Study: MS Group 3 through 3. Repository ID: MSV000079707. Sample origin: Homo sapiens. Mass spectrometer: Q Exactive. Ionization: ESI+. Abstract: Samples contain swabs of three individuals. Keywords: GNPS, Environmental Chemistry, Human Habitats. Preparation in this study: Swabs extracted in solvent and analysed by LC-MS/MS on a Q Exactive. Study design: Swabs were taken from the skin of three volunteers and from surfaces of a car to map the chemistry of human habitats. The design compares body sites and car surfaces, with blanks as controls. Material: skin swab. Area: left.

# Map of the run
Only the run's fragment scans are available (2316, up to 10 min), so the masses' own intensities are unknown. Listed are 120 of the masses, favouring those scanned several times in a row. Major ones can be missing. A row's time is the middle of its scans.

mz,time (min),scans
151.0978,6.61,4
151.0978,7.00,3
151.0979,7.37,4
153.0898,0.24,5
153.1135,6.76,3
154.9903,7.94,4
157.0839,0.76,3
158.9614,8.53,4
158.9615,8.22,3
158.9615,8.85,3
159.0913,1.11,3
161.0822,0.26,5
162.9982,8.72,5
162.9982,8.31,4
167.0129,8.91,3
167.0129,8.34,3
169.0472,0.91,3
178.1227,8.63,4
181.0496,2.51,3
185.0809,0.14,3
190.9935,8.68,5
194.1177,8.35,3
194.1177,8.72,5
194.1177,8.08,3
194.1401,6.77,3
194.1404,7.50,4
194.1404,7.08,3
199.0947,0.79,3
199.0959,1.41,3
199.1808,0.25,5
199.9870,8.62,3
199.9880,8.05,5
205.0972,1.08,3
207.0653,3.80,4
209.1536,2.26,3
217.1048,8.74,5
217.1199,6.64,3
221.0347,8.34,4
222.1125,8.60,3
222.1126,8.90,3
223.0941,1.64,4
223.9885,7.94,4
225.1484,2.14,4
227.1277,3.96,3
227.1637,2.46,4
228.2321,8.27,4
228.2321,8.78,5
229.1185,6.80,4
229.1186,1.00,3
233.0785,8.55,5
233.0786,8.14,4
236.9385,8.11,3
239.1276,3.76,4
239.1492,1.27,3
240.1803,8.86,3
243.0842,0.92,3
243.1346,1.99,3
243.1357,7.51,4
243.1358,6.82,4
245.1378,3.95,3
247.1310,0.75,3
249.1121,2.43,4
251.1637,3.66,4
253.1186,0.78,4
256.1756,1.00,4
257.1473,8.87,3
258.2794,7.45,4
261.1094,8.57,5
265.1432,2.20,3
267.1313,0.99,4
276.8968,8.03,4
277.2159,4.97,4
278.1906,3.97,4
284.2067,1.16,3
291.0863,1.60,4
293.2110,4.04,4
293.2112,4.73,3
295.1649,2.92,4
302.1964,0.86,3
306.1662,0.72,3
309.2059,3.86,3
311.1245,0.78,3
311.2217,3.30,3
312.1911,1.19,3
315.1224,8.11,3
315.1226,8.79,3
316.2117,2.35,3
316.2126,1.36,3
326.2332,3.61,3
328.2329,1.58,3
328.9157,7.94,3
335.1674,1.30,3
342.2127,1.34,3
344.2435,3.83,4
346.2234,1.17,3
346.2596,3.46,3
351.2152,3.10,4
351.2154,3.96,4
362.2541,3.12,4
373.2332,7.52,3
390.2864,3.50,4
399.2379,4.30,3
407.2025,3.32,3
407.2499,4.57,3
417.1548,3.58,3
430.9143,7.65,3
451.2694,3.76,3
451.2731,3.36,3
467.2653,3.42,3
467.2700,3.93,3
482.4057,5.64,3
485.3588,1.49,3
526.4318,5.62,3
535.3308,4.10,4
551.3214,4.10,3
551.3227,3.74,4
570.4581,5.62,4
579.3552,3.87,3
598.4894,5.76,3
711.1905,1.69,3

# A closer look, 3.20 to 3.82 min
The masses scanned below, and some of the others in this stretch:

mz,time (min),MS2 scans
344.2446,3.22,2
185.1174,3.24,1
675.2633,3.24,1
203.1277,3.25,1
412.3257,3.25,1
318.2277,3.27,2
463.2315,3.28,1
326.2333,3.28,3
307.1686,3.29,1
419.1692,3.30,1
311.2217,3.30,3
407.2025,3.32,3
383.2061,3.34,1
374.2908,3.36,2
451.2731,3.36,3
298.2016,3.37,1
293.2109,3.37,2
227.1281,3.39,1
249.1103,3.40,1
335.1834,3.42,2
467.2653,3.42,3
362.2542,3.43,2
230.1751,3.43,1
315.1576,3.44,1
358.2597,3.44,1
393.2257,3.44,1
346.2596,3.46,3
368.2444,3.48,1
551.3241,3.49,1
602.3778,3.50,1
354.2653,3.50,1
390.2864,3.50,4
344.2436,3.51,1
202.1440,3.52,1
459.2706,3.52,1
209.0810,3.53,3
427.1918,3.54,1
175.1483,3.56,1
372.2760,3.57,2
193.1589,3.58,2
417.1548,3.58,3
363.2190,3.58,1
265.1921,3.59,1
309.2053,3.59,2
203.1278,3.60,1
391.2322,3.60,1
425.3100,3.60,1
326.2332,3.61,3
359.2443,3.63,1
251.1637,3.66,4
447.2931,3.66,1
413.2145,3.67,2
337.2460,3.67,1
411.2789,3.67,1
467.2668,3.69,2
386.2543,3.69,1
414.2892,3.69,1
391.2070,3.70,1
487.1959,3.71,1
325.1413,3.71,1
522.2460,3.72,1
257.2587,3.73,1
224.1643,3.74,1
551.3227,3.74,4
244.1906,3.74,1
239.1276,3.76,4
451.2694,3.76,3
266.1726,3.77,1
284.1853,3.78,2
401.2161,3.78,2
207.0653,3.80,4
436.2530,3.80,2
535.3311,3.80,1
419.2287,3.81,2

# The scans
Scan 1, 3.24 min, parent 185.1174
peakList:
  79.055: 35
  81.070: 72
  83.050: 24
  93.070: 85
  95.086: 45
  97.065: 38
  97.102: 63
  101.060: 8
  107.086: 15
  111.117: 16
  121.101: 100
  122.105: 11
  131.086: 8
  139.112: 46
Fragment formulas: 121.101 C9H13+, 97.102 C7H13+, 93.070 C7H9+, 81.070 C6H9+. Ion C10H17O3+, likely [M+H]+ of C10H16O3; structure open.

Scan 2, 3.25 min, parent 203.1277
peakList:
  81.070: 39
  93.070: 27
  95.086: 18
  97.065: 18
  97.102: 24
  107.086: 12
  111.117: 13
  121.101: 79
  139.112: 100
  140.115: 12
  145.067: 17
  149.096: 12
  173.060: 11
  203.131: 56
Assigned ions: 139.112 C9H15O+, 121.101 C9H13+, 97.102 C7H13+, 97.065 C6H9O+, 93.070 C7H9+, 81.070 C6H9+. Tentative: Sebacic acid (C10H18O4, [M+H]+), O=C(O)CCCCCCCCC(=O)O, or a close isomer. Lipid shorthand: FA 10:1;O2.

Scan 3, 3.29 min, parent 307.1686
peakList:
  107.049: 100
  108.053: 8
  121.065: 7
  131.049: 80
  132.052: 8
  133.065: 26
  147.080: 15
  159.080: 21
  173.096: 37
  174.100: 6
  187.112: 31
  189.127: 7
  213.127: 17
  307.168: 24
Assigned ions: 187.112 C13H15O+, 173.096 C12H13O+, 159.080 C11H11O+, 133.065 C9H9O+, 131.049 C9H7O+, 107.049 C7H7O+. The ion is C21H23O2+.

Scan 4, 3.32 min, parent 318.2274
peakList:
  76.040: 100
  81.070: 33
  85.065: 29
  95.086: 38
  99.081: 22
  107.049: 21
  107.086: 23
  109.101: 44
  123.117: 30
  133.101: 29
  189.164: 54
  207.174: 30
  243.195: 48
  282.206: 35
Ion C16H32NO5+, likely [M+H]+ of C16H31NO5; structure open.

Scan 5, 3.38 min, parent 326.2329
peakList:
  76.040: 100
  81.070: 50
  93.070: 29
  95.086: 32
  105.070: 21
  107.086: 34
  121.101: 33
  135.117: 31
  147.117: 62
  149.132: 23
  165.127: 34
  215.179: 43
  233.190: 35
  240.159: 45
Peaks explained: 240.159 C13H22NO3+, 147.117 C11H15+, 81.070 C6H9+, 76.040 C2H6NO2+. The ion is C18H32NO4+.

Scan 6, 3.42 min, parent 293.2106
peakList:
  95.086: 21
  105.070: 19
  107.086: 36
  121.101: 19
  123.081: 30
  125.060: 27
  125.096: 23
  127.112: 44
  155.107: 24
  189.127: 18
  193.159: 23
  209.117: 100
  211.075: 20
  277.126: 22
Fragment formulas: 209.117 C12H17O3+, 127.112 C8H15O+, 107.086 C8H11+. The ion is C18H29O3+.

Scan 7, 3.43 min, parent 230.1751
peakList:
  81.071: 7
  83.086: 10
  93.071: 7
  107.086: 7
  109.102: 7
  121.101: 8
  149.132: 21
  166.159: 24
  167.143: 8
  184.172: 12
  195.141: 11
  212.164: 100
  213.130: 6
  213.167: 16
Assigned ions: 212.164 C12H22NO2+, 166.159 C11H20N+, 149.132 C11H17+, 83.086 C6H11+. Ion C12H24NO3+, likely [M+H]+ of C12H23NO3; structure open.
Candidates for C12H23NO3 [M+H]+, with the chance of each: 12-amino-12-oxododecanoic acid, NC(=O)CCCCCCCCCCC(=O)O (in silico) 0.21; none of these 0.79

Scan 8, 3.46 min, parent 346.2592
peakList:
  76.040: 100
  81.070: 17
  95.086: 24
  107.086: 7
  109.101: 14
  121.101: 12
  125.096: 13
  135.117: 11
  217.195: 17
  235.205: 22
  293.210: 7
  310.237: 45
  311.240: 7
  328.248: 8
Fragment formulas: 310.237 C18H32NO3+, 95.086 C7H11+, 76.040 C2H6NO2+. Ion C18H36NO5+, likely [M+H]+ of C18H35NO5; structure open. Likely class: Carboxylic acids and derivatives.

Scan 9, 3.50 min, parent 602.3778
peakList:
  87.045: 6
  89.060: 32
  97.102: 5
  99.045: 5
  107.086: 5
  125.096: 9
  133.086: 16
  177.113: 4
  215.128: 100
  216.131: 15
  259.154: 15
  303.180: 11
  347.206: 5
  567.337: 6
Fragment formulas: 215.128 C11H19O4+, 133.086 C6H13O3+, 89.060 C4H9O2+. Ion C27H56NO13+, likely [M+NH4]+ of C27H52O13; structure open.
Candidates for C27H52O13 [M+NH4]+, with the chance of each: O=C(O)CCCCCCCC(=O)OCCOCCOCCOCCOCCOCCOCCOCCOCCO (in silico) 0.15; O=C(CCCCCCCC(=O)OCCOCCOCCOCCOCCO)OCCOCCOCCOCCO (in silico) 0.07; none of these 0.78

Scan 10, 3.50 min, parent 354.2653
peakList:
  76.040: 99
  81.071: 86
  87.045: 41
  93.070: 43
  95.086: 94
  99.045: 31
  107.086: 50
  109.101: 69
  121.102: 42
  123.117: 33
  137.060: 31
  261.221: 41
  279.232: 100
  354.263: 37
Peaks explained: 279.232 C18H31O2+, 76.040 C2H6NO2+. Formula only (level 4): ion C20H36NO4+; adduct uncertain.

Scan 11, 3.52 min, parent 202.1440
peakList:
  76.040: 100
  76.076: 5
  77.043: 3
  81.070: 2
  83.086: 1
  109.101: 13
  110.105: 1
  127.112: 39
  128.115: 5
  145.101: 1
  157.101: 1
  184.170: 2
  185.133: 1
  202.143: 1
The precursor loses C2H5NO2 (glycine) to 127.112. Level 2: Capryloylglycine | C10H19NO3 | [M+H]+ | CCCCCCCC(=O)NCC(=O)O Isomers are not excluded.

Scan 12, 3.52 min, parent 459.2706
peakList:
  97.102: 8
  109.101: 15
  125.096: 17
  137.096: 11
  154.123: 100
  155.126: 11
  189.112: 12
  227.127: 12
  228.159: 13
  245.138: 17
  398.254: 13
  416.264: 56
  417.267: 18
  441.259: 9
Fragment formulas: 416.264 C21H38NO7+, 245.138 C12H21O5+, 154.123 C9H16NO+, 125.096 C8H13O+. Ion C22H39N2O8+, likely [M+H]+ of C22H38N2O8; structure open.

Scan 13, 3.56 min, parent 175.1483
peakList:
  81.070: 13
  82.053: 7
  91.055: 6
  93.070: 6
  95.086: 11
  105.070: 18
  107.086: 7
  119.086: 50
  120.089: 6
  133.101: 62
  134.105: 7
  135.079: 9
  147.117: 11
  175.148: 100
Peaks explained: 133.101 C10H13+, 119.086 C9H11+, 105.070 C8H9+, 81.070 C6H9+. The ion is C13H19+.
Candidates for C13H20O [M+H-H2O]+, with the chance of each: 2,5,5-trimethyl-1,3,6,7-tetrahydronaphthalen-2-ol, CC1(O)CC=C2C(=CCCC2(C)C)C1 0.12; CC1=CC2=CC(O)CC(C)(C)C2CC1 (in silico) 0.03; none of these 0.85

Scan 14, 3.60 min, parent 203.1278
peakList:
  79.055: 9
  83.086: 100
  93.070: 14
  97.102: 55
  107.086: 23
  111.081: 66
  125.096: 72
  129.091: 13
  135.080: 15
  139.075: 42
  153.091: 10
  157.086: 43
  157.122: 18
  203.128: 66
Fragment formulas: 125.096 C8H13O+, 111.081 C7H11O+, 83.086 C6H11+. The ion is C10H19O4+.

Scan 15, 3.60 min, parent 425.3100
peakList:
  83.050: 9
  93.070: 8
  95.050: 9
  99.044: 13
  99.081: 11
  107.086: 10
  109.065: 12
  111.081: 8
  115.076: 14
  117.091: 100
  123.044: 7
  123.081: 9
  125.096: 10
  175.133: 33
Assigned product ions: 175.133 C9H19O3+, 117.091 C6H13O2+, 115.076 C6H11O2+, 109.065 C7H9O+, 99.081 C6H11O+, 99.044 C5H7O2+. Likely PPG (7), CC(O)COC(C)COC(C)COC(C)COC(C)COC(C)COC(C)CO or a close isomer (C21H44O8, [M+H]+).
Candidates for C21H44O8 [M+H]+, with the chance of each: PPG (7), CC(O)COC(C)COC(C)COC(C)COC(C)COC(C)COC(C)CO 0.34; OCCCOCCCOCCCOCCCOCCCOCCCOCCCO 0.05; CC(O)COCC(C)OCC(C)OCC(C)OCC(C)OCC(C)OCC(C)O 0.04; none of these 0.57

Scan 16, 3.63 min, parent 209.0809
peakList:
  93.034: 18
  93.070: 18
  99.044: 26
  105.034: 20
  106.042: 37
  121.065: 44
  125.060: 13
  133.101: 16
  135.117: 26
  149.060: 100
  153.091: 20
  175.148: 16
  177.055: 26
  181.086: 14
Fragment formulas: 177.055 C10H9O3+, 149.060 C9H9O2+, 121.065 C8H9O+, 99.044 C5H7O2+. The ion is C11H13O4+.

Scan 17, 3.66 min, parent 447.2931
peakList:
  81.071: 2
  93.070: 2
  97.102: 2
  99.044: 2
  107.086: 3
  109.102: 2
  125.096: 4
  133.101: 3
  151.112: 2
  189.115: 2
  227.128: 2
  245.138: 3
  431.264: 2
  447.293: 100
Appears at about the same time as scan 15, and the two masses fit one molecule, C21H44O8, as [M+H]+ there and [M+Na]+ here. [M+Na]+ of C21H44O8; a weak lead is PPG (7), CC(O)COC(C)COC(C)COC(C)COC(C)COC(C)COC(C)CO or something close to it. This ion alone may not settle the call.

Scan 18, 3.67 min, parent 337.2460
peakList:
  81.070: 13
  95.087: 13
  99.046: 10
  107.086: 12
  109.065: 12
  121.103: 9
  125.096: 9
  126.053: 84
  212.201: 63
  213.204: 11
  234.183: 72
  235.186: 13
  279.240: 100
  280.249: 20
By mass alone: 125.096 C8H13O+, 109.065 C7H9O+, 107.086 C8H11+, 81.070 C6H9+.

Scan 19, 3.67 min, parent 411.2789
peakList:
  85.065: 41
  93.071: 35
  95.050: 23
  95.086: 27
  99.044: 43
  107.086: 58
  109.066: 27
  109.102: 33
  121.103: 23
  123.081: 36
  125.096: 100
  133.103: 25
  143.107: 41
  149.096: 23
By mass alone: 125.096 C8H13O+, 109.102 C8H13+, 107.086 C8H11+, 99.044 C5H7O2+, 85.065 C5H9O+.

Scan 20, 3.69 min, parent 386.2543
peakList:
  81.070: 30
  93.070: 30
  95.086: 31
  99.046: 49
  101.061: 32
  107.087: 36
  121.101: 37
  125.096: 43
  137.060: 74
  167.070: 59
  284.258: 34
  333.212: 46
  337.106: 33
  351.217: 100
Tentative formulas, best first: C20H36NO6+, score 0.50. If C20H36NO6+: assigned ions: 351.217 C20H31O5+, 167.070 C9H11O3+, 137.060 C8H9O2+.

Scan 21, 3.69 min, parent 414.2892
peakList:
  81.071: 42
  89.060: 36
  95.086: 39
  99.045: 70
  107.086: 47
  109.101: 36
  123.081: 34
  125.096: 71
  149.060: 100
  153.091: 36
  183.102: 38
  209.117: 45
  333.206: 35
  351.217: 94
By mass alone: 125.096 C8H13O+, 107.086 C8H11+, 99.045 C5H7O2+, 95.086 C7H11+, 81.071 C6H9+.

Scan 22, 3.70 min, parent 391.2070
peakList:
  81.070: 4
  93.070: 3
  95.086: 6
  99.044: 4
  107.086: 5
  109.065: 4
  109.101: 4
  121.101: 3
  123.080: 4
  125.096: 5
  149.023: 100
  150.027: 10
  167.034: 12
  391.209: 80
Best ion formula, uncertain: C20H32NaO6+. A better scan would help confirm this.

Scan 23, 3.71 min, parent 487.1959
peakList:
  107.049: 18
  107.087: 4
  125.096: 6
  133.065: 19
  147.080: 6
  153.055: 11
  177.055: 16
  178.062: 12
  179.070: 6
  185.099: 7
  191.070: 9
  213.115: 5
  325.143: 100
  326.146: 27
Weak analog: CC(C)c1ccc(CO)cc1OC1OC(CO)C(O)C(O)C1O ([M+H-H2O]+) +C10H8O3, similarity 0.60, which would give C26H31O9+. Neutral losses: C6H10O5 to 325.143. By mass alone: 125.096 C8H13O+, 107.049 C7H7O+.

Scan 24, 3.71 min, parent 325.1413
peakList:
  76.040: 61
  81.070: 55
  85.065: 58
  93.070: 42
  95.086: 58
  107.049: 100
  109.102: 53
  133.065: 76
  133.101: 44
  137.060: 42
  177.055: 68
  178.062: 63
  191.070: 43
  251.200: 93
By mass alone: 107.049 C7H7O+, 95.086 C7H11+, 85.065 C5H9O+, 81.070 C6H9+, 76.040 C2H6NO2+.

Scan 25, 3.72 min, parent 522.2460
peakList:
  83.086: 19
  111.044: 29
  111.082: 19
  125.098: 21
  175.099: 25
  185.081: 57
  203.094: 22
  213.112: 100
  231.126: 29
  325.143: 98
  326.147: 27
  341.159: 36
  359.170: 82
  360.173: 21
By mass alone: 111.044 C6H7O2+, 83.086 C6H11+.

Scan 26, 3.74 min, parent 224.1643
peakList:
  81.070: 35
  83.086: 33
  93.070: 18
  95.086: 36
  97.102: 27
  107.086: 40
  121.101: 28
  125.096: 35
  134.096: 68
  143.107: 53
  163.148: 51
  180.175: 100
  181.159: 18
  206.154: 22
Assigned ions: 180.175 C12H22N+, 134.096 C9H12N+. The ion is C13H22NO2+.

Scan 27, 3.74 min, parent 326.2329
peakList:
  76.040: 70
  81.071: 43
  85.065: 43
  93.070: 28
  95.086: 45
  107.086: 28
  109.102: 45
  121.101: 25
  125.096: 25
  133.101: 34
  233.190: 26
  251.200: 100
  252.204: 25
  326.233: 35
Fragments: 251.200 C16H27O2+, 95.086 C7H11+, 76.040 C2H6NO2+. The ion is C18H32NO4+.

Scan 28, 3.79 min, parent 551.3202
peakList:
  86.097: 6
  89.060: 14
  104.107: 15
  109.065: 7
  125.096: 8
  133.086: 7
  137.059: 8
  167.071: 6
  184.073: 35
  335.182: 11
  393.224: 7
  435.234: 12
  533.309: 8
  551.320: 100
By mass alone: 133.086 C6H13O3+, 125.096 C8H13O+, 109.065 C7H9O+, 104.107 C5H14NO+, 89.060 C4H9O2+. Possible markers: 133.086 (polyethylene glycol unit), 104.107 (choline), 89.060 (polyethylene glycol unit).

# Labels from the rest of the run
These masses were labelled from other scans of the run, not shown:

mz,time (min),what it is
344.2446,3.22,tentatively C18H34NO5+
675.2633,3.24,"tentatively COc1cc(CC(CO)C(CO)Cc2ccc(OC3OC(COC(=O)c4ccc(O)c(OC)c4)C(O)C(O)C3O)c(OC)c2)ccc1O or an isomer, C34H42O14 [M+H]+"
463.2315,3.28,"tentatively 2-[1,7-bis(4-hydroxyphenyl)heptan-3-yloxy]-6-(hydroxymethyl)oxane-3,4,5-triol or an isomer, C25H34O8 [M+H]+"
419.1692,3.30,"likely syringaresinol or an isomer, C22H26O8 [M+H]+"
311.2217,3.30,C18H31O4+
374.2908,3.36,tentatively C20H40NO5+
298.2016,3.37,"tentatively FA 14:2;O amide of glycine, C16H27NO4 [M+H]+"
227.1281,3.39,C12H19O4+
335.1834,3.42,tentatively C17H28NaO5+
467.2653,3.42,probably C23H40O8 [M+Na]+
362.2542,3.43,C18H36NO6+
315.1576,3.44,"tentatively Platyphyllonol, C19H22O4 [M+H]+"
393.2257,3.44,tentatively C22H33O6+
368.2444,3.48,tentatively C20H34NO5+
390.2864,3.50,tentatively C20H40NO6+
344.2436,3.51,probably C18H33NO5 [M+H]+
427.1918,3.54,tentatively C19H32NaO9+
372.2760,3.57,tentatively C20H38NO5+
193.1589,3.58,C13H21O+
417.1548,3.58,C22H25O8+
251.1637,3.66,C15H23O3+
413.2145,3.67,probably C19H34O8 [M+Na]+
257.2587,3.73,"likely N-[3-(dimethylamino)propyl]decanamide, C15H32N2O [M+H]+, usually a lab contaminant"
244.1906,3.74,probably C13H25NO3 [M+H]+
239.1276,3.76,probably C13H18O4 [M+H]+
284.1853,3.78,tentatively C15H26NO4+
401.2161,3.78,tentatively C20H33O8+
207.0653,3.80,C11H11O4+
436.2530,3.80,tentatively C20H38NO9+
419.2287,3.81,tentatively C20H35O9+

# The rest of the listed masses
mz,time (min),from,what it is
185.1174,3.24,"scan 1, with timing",probably [M+H-H2O]+ of the molecule that gives 203.1277 (tentatively Sebacic acid or an isomer)
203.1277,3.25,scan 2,"tentatively Sebacic acid or an isomer, C10H18O4 [M+H]+"
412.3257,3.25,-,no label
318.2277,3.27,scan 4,probably C16H31NO5 [M+H]+
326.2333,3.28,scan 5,C18H32NO4+
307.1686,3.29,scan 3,C21H23O2+
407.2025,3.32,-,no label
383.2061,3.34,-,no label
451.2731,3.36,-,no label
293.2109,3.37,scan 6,C18H29O3+
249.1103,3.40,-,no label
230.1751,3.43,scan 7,probably C12H23NO3 [M+H]+
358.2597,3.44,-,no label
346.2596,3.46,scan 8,probably C18H35NO5 [M+H]+
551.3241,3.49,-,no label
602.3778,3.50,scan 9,probably C27H52O13 [M+NH4]+
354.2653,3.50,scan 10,C20H36NO4+
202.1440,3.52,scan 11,"putatively Capryloylglycine, C10H19NO3 [M+H]+"
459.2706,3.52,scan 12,probably C22H38N2O8 [M+H]+
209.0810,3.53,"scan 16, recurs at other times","C11H13O4+ (perhaps background, or a peak's tail)"
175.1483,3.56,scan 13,C13H19+
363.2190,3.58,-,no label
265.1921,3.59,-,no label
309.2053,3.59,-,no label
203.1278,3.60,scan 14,C10H19O4+
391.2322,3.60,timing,probably [M+H]+ of the molecule that gives 413.2145 (C19H34O8)
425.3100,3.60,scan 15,"likely PPG (7) or an isomer, C21H44O8 [M+H]+, usually a lab contaminant"
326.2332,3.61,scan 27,C18H32NO4+
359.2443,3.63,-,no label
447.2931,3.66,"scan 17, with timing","probably [M+Na]+ of the molecule that gives 425.3100 (likely PPG (7) or an isomer), usually a lab contaminant"
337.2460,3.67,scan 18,no label
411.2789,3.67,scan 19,no label
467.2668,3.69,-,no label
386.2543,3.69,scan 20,no label
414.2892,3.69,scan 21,no label
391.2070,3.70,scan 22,tentatively C20H32NaO6+
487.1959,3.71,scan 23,no label
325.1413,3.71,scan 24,no label
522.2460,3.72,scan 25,no label
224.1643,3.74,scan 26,C13H22NO2+
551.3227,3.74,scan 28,no label
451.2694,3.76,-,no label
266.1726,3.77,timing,probably [M+Na]+ of the molecule that gives 244.1906 (C13H25NO3)
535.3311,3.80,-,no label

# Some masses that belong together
- At 3.25 min, 2 masses probably come from one molecule, tentatively Sebacic acid or an isomer (C10H18O4): 203.1277 [M+H]+ and 185.1174 [M+H-H2O]+.
- At 3.60 min, 2 masses probably come from one molecule, likely PPG (7) or an isomer (C21H44O8), usually a lab contaminant: 425.3100 [M+H]+ and 447.2931 [M+Na]+.
- At 3.67 min, 2 masses probably come from one molecule, C19H34O8: 413.2145 [M+Na]+ and 391.2322 [M+H]+.
- At 3.74 min, 2 masses probably come from one molecule, C13H25NO3: 244.1906 [M+H]+ and 266.1726 [M+Na]+.